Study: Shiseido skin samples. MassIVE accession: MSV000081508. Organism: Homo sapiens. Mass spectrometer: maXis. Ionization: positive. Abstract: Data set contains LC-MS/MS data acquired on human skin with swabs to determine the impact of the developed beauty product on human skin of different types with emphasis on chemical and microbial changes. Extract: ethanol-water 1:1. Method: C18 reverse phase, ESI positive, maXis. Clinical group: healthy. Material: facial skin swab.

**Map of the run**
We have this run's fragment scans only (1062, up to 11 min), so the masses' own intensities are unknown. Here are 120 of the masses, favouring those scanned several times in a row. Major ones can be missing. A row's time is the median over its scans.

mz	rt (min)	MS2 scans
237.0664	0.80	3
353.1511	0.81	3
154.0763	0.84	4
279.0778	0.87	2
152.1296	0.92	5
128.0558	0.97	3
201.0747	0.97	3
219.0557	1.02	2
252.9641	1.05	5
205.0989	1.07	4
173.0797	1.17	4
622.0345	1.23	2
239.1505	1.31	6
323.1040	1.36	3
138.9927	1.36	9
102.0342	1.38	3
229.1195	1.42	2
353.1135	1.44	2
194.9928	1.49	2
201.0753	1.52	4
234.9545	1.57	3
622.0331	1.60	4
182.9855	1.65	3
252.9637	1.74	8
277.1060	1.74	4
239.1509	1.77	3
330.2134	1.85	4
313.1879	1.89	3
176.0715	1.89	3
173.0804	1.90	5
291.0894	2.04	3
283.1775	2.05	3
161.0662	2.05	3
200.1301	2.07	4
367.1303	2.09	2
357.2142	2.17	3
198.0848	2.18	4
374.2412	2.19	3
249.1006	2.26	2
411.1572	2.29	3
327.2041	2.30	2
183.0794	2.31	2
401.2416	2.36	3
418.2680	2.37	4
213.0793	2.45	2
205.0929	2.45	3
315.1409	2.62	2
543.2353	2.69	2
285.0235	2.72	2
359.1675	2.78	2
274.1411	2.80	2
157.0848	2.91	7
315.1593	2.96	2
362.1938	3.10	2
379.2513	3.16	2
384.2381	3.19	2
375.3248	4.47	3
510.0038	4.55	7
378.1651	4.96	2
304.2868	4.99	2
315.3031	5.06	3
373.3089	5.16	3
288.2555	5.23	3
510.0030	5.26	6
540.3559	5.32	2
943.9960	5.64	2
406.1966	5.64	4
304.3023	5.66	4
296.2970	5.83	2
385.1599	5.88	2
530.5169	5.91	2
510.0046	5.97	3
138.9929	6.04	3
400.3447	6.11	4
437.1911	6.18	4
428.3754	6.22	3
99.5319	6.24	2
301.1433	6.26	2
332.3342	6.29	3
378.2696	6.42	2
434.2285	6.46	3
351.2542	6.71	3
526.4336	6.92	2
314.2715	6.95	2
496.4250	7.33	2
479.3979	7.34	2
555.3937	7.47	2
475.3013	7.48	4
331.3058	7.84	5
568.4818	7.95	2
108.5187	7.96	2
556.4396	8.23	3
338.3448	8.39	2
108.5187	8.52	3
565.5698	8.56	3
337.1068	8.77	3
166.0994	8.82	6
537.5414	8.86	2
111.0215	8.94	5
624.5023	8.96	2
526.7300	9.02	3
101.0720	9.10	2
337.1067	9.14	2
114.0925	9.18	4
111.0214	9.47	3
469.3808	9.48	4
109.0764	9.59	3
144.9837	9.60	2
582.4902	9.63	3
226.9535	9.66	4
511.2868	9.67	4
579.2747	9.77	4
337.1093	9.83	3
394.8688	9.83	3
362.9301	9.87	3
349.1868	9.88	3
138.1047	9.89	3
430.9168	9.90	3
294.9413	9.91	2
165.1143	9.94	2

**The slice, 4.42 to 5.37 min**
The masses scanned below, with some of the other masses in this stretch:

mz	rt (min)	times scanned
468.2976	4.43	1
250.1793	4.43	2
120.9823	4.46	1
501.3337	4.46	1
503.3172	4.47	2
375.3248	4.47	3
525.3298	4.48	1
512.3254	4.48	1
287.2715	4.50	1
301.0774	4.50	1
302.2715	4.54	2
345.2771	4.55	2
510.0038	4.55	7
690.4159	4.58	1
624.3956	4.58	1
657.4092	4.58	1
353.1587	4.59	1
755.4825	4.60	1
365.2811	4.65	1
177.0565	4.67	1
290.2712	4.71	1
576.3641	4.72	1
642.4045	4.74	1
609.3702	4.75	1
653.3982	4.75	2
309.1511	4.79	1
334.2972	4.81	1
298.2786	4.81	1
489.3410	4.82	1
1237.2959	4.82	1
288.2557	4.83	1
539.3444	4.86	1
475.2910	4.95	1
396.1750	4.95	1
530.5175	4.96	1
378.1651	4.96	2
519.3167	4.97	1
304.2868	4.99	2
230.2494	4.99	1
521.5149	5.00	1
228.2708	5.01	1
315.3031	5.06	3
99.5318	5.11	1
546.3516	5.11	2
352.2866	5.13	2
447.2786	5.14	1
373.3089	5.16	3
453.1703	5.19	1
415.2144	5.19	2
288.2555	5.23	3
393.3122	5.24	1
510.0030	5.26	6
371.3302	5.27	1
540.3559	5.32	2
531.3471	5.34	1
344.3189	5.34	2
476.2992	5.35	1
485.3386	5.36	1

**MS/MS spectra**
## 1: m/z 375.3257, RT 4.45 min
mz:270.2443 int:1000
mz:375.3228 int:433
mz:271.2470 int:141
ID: [M+H]+ of C20H42N2O4; probably CCCCCCCCCCCC(=O)N(CCO)CCN(CCO)CCO or a near isomer. A better scan would help confirm this. Estimated probability 0.74.
Peak formulas, by exact mass:
  375.3228: C20H43N2O4+ precursor
  270.2443: C16H32NO2+

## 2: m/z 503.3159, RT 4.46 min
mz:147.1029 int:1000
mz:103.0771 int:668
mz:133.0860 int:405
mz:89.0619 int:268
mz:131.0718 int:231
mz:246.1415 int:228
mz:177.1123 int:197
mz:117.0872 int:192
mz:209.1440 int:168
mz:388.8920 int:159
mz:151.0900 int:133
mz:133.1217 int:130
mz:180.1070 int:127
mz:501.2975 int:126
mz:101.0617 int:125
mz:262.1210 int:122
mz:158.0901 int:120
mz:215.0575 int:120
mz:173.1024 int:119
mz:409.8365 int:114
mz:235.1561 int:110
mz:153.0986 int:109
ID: Small ions: 133.1217 C7H17O2+, 103.0771 C5H11O2+, 101.0617 C5H9O2+. No formula scored well. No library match.

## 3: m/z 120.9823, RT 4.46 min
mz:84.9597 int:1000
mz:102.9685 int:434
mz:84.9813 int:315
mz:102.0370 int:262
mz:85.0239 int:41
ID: Reads as inorganic or metal-containing ion. A better scan would help confirm this. Estimated probability 0.69.

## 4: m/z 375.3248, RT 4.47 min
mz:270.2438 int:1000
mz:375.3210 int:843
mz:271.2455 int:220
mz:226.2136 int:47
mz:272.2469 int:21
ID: [M+H]+ of C20H42N2O4; probably CCCCCCCCCCCC(=O)N(CCO)CCN(CCO)CCO or a near isomer. Estimated probability 0.79.
Peak formulas, by exact mass:
  375.3210: C20H43N2O4+ precursor
  270.2438: C16H32NO2+

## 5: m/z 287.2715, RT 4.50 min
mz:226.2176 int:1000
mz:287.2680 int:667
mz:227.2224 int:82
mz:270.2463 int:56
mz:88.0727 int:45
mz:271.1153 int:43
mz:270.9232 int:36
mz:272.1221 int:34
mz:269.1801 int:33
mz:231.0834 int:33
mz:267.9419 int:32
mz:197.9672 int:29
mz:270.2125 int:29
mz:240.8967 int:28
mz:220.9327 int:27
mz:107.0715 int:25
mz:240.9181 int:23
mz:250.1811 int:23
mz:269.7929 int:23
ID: C16H35N2O2+; most likely C16H34N2O2 as [M+H]+. No structure assigned. A better scan would help confirm this. Estimated probability 0.89.
Ranked candidates for C16H34N2O2 [M+H]+:
  N-[2-(2-hydroxyethylamino)ethyl]dodecanamide, CCCCCCCCCCCC(=O)NCCNCCO (0.32)
  not listed (0.68)
Peak formulas, by exact mass:
  287.2680: C16H35N2O2+ precursor
  226.2176: C14H28NO+ loss of C2H7NO

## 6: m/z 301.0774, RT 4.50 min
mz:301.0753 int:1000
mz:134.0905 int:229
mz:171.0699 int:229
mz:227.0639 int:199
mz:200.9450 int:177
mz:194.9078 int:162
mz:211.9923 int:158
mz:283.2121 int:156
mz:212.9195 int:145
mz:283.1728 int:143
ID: Tentative composition C18H15NaOP+. This ion alone may not settle the call.

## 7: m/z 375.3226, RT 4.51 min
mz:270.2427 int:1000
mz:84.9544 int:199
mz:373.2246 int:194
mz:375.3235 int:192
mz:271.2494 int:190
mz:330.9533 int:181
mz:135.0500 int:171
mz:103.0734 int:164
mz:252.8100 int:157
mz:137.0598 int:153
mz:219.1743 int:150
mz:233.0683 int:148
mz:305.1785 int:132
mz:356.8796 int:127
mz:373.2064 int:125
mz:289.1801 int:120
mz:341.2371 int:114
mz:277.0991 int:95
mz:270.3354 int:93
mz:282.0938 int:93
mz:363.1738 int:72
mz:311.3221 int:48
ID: Tentative composition C20H43N2O4+. A better scan would help confirm this. Much of the strong signal is not assigned to this ion.

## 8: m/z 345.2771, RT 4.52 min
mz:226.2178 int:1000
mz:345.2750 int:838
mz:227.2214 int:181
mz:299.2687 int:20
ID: [M+H]+ of C18H36N2O4; probably CCCCCCCCCCCC(=O)NCCN(CCO)CC(=O)O or a near isomer. Estimated probability 0.70.
Peak formulas, by exact mass:
  345.2750: C18H37N2O4+ precursor
  226.2178: C14H28NO+

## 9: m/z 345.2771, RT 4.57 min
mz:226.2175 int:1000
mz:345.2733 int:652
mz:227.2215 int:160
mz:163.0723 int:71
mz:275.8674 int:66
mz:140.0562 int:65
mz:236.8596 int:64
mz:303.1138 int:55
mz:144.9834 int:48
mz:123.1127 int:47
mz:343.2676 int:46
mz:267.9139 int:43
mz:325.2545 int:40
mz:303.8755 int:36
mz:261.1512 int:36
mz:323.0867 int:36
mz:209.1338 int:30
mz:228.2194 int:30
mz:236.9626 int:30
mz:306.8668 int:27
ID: [M+H]+ of C18H36N2O4; a weak lead is CCCCCCCCCCCC(=O)NCCN(CCO)CC(=O)O or something close to it. A better scan would help confirm this. Estimated probability 0.62.
Peak formulas, by exact mass:
  226.2175: C14H28NO+
  163.0723: C5H11N2O4+

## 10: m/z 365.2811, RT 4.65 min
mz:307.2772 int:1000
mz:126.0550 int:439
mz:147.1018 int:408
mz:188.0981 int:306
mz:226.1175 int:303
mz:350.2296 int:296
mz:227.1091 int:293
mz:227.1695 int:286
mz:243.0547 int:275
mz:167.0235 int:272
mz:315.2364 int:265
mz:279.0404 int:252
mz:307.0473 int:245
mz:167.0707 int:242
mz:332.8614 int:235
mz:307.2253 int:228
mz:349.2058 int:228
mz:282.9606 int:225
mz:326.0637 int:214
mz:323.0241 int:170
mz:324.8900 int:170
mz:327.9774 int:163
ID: Tentative composition C19H38N2NaO3+. A better scan would help confirm this.

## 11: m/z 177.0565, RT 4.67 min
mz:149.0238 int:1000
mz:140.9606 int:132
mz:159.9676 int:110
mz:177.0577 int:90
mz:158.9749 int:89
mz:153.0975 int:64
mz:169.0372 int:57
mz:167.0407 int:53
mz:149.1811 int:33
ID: Composition C10H9O3+; not identified further. A better scan would help confirm this. Estimated probability 0.97.
Ranked candidates for C10H10O4 [M+H-H2O]+:
  Monoethyl phthalate, CCOC(=O)c1ccccc1C(=O)O (0.32)
  not listed (0.68)
Peak formulas, by exact mass:
  149.0238: C8H5O3+ loss of C2H4

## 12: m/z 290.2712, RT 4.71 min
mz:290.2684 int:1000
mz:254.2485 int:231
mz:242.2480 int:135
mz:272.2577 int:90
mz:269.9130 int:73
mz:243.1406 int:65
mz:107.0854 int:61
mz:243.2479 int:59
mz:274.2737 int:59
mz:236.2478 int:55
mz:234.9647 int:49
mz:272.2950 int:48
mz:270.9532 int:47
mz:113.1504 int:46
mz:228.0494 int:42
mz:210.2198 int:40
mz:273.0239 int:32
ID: Composition C16H36NO3+; not identified further. A better scan would help confirm this.

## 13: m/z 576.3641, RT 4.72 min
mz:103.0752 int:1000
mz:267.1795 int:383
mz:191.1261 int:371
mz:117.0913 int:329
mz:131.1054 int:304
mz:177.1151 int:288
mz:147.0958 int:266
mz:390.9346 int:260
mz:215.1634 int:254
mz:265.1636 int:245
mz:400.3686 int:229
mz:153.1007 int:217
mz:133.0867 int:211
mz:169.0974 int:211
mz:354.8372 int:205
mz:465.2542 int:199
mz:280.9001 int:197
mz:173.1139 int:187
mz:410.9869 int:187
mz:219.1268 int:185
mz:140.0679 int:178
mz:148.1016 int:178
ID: Tentative composition C25H54NO13+. A better scan would help confirm this.

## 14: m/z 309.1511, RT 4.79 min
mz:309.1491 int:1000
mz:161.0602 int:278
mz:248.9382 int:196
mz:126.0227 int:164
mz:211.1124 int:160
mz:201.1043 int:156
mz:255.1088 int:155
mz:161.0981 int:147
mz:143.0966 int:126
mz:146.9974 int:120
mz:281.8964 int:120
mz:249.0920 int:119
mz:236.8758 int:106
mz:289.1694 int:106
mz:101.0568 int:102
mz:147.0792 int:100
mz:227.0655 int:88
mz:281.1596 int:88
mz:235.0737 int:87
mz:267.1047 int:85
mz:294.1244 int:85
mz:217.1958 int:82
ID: Tentative composition C20H21O3+. A better scan would help confirm this.

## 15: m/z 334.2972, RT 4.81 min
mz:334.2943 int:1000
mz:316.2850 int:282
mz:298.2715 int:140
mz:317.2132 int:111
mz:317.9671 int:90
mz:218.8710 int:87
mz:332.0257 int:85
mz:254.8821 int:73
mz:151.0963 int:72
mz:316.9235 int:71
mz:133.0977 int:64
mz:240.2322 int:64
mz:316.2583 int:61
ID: Tentative composition C18H40NO4+. A better scan would help confirm this. Estimated probability 0.72.
Peak formulas, by exact mass:
  334.2943: C18H40NO4+ precursor
  316.2850: C18H38NO3+ loss of H2O
  298.2715: C18H36NO2+ loss of 2 H2O
  240.2322: C15H30NO+
  151.0963: C6H15O4+

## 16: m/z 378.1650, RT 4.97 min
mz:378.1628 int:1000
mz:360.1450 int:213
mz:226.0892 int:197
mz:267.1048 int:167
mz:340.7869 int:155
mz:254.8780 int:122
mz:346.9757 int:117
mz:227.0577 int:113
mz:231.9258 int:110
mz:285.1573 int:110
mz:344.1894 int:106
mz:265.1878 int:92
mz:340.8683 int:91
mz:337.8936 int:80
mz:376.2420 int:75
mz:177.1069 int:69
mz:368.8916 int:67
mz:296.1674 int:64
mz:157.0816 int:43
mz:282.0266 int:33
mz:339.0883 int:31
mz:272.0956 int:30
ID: Tentative composition C21H26ClFNO2+. A better scan would help confirm this.

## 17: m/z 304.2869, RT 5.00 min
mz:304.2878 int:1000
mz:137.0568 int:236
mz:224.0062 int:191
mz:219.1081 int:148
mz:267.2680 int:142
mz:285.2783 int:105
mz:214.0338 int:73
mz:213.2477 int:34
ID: Tentative composition C17H38NO3+. A better scan would help confirm this.

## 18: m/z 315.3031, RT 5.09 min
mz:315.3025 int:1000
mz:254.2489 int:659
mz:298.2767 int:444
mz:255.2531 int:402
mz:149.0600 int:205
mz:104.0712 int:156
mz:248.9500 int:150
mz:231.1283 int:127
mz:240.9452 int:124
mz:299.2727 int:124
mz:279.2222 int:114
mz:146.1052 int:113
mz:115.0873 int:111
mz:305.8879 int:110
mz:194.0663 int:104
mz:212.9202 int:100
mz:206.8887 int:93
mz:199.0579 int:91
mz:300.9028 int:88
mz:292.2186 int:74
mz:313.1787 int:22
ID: Tentative composition C18H39N2O2+. A better scan would help confirm this. Estimated probability 0.80.
Peak formulas, by exact mass:
  315.3025: C18H39N2O2+ precursor
  299.2727: C17H35N2O2+ loss of CH4
  298.2767: C18H36NO2+ loss of NH3
  254.2489: C16H32NO+ loss of C2H7NO
  115.0873: C5H11N2O+
  104.0712: C4H10NO2+

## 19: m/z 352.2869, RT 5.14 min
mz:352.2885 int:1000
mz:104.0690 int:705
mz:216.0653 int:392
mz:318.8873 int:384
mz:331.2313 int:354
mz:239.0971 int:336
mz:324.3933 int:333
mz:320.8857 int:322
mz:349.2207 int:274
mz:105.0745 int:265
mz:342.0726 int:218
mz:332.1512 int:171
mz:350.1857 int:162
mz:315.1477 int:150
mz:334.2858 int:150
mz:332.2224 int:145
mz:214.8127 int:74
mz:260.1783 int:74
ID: Tentative composition C21H38NO3+. A better scan would help confirm this. Much of the strong signal is not assigned to this ion.

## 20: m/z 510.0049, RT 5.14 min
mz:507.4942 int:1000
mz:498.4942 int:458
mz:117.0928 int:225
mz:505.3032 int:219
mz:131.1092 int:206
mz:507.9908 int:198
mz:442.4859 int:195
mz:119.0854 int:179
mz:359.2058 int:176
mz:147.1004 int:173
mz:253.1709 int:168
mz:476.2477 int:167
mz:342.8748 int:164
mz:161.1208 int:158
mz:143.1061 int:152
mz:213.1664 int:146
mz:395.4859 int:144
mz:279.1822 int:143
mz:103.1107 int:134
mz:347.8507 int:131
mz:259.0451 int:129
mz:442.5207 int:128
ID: Small ions: 117.0928 C6H13O2+, 103.1107 C6H15O+. No formula scored well. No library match.

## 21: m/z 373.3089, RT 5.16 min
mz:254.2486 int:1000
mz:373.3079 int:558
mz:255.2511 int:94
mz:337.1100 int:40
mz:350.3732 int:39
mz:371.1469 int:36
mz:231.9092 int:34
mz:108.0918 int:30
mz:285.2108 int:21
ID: [M+H]+ of C20H40N2O4; probably CCCCCCCCCCCCCC(=O)NCCN(CCO)CC(=O)O or a near isomer. Estimated probability 0.77. Likely class: Carboxylic acids and derivatives.
Peak formulas, by exact mass:
  373.3079: C20H41N2O4+ precursor
  254.2486: C16H32NO+

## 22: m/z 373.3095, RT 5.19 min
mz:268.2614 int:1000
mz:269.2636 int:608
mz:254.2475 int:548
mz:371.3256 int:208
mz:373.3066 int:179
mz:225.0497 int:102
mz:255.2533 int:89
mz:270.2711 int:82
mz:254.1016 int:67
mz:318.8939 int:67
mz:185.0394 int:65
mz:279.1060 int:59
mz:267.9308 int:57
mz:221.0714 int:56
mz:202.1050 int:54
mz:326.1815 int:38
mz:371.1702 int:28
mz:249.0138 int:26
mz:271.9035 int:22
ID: Tentative composition C20H41N2O4+. A better scan would help confirm this. Estimated probability 0.73.
Ranked candidates for C20H40N2O4 [M+H]+:
  CCCCCCCCCCCCCC(=O)NCCN(CCO)CC(=O)O (0.27)
  not listed (0.73)
Peak formulas, by exact mass:
  373.3066: C20H41N2O4+ precursor
  268.2614: C17H34NO+
  254.2475: C16H32NO+

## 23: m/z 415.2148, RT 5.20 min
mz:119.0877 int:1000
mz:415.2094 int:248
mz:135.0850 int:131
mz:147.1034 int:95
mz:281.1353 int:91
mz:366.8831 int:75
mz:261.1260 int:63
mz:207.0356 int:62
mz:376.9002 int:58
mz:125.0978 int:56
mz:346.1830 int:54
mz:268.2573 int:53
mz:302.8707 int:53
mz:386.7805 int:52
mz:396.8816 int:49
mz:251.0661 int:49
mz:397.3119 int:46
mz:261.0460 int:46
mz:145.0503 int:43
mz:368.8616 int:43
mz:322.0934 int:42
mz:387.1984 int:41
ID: Tentative composition C24H31O6+. Much of the strong signal is not assigned to this ion.

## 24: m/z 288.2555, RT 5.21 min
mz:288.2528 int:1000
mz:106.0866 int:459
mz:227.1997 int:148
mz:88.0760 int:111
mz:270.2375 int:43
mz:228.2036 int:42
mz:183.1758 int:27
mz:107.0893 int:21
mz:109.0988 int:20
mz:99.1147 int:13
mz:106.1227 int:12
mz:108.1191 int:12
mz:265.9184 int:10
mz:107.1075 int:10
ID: [M+H]+ of C16H33NO3; a weak lead is Lauryl diethanolamide, CCCCCCCCCCCC(=O)N(CCO)CCO or something close to it. A better scan would help confirm this. Estimated probability 0.56.
Ranked candidates for C16H33NO3 [M+H]+:
  Lauryl diethanolamide, CCCCCCCCCCCC(=O)N(CCO)CCO (0.31)
  not listed (0.69)
Peak formulas, by exact mass:
  288.2528: C16H34NO3+ precursor
  227.1997: C14H27O2+ loss of C2H7NO
  183.1758: C12H23O+
  106.0866: C4H12NO2+
  88.0760: C4H10NO+

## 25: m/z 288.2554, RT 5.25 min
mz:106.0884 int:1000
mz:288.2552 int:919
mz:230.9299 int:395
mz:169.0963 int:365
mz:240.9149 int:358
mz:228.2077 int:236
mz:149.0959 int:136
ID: Composition C16H34NO3+; not identified further. A better scan would help confirm this. Much of the strong signal is not assigned to this ion.

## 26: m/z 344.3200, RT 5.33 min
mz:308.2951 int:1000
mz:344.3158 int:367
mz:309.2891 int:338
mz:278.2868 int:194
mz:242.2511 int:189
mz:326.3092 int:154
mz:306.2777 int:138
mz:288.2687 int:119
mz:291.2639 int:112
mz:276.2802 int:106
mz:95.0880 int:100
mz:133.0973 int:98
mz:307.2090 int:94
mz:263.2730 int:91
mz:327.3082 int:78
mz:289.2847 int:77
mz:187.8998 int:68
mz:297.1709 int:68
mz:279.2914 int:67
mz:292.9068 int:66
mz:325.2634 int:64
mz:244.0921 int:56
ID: Tentative composition C20H42NO3+. A better scan would help confirm this. Estimated probability 0.84.
Peak formulas, by exact mass:
  344.3158: C20H42NO3+ precursor
  326.3092: C20H40NO2+ loss of H2O
  308.2951: C20H38NO+ loss of 2 H2O
  278.2868: C19H36N+
  263.2730: C19H35+

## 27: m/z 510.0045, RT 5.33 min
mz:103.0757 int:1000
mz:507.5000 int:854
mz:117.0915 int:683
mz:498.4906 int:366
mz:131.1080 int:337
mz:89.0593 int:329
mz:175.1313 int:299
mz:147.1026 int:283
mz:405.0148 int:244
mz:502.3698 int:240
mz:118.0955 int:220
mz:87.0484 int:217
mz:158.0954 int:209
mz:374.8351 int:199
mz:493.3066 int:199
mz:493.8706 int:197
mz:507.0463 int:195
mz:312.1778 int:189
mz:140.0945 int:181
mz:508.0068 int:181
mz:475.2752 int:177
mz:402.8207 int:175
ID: Small ions: 89.0593 C4H9O2+. No formula scored well. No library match.

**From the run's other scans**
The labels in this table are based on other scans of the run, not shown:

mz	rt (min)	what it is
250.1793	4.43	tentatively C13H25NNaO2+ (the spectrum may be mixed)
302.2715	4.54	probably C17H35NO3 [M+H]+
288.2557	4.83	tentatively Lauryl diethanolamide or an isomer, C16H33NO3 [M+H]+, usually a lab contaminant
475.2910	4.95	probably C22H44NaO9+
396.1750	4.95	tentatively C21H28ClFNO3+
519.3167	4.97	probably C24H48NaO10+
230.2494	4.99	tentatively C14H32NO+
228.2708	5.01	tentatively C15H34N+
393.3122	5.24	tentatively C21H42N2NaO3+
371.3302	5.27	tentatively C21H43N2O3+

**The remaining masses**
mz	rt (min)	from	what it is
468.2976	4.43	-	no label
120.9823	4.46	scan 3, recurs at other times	probably an inorganic or metal-containing ion (perhaps background, or a peak's tail)
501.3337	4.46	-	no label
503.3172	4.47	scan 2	no label
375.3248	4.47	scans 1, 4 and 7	likely CCCCCCCCCCCC(=O)N(CCO)CCN(CCO)CCO or an isomer, C20H42N2O4 [M+H]+, usually a lab contaminant
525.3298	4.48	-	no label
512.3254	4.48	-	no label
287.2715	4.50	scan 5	probably C16H34N2O2 [M+H]+
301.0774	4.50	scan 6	tentatively C18H15NaOP+
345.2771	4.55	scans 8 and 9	likely CCCCCCCCCCCC(=O)NCCN(CCO)CC(=O)O or an isomer, C18H36N2O4 [M+H]+, usually a lab contaminant
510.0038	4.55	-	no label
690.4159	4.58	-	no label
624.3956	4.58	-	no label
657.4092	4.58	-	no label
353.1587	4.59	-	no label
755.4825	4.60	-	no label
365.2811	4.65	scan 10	tentatively C19H38N2NaO3+
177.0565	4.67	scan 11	probably C10H9O3+
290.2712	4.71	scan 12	probably C16H36NO3+
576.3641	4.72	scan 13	tentatively C25H54NO13+
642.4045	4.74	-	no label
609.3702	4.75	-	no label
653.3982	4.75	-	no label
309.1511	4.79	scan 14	tentatively C20H21O3+
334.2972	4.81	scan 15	tentatively C18H40NO4+
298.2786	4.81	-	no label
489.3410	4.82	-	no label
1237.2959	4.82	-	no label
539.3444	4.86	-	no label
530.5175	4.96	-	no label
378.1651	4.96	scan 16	tentatively C21H26ClFNO2+
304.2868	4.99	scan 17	tentatively C17H38NO3+
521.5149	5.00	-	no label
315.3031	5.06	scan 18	tentatively C18H39N2O2+
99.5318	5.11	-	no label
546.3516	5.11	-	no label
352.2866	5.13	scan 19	tentatively C21H38NO3+ (the spectrum may be mixed)
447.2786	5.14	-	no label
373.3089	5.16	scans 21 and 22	likely CCCCCCCCCCCCCC(=O)NCCN(CCO)CC(=O)O or an isomer, C20H40N2O4 [M+H]+, usually a lab contaminant
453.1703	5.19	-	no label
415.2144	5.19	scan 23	tentatively C24H31O6+ (the spectrum may be mixed)
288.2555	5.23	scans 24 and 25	tentatively Lauryl diethanolamide or an isomer, C16H33NO3 [M+H]+, usually a lab contaminant
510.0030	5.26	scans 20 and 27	no label
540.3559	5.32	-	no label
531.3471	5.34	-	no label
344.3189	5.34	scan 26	tentatively C20H42NO3+
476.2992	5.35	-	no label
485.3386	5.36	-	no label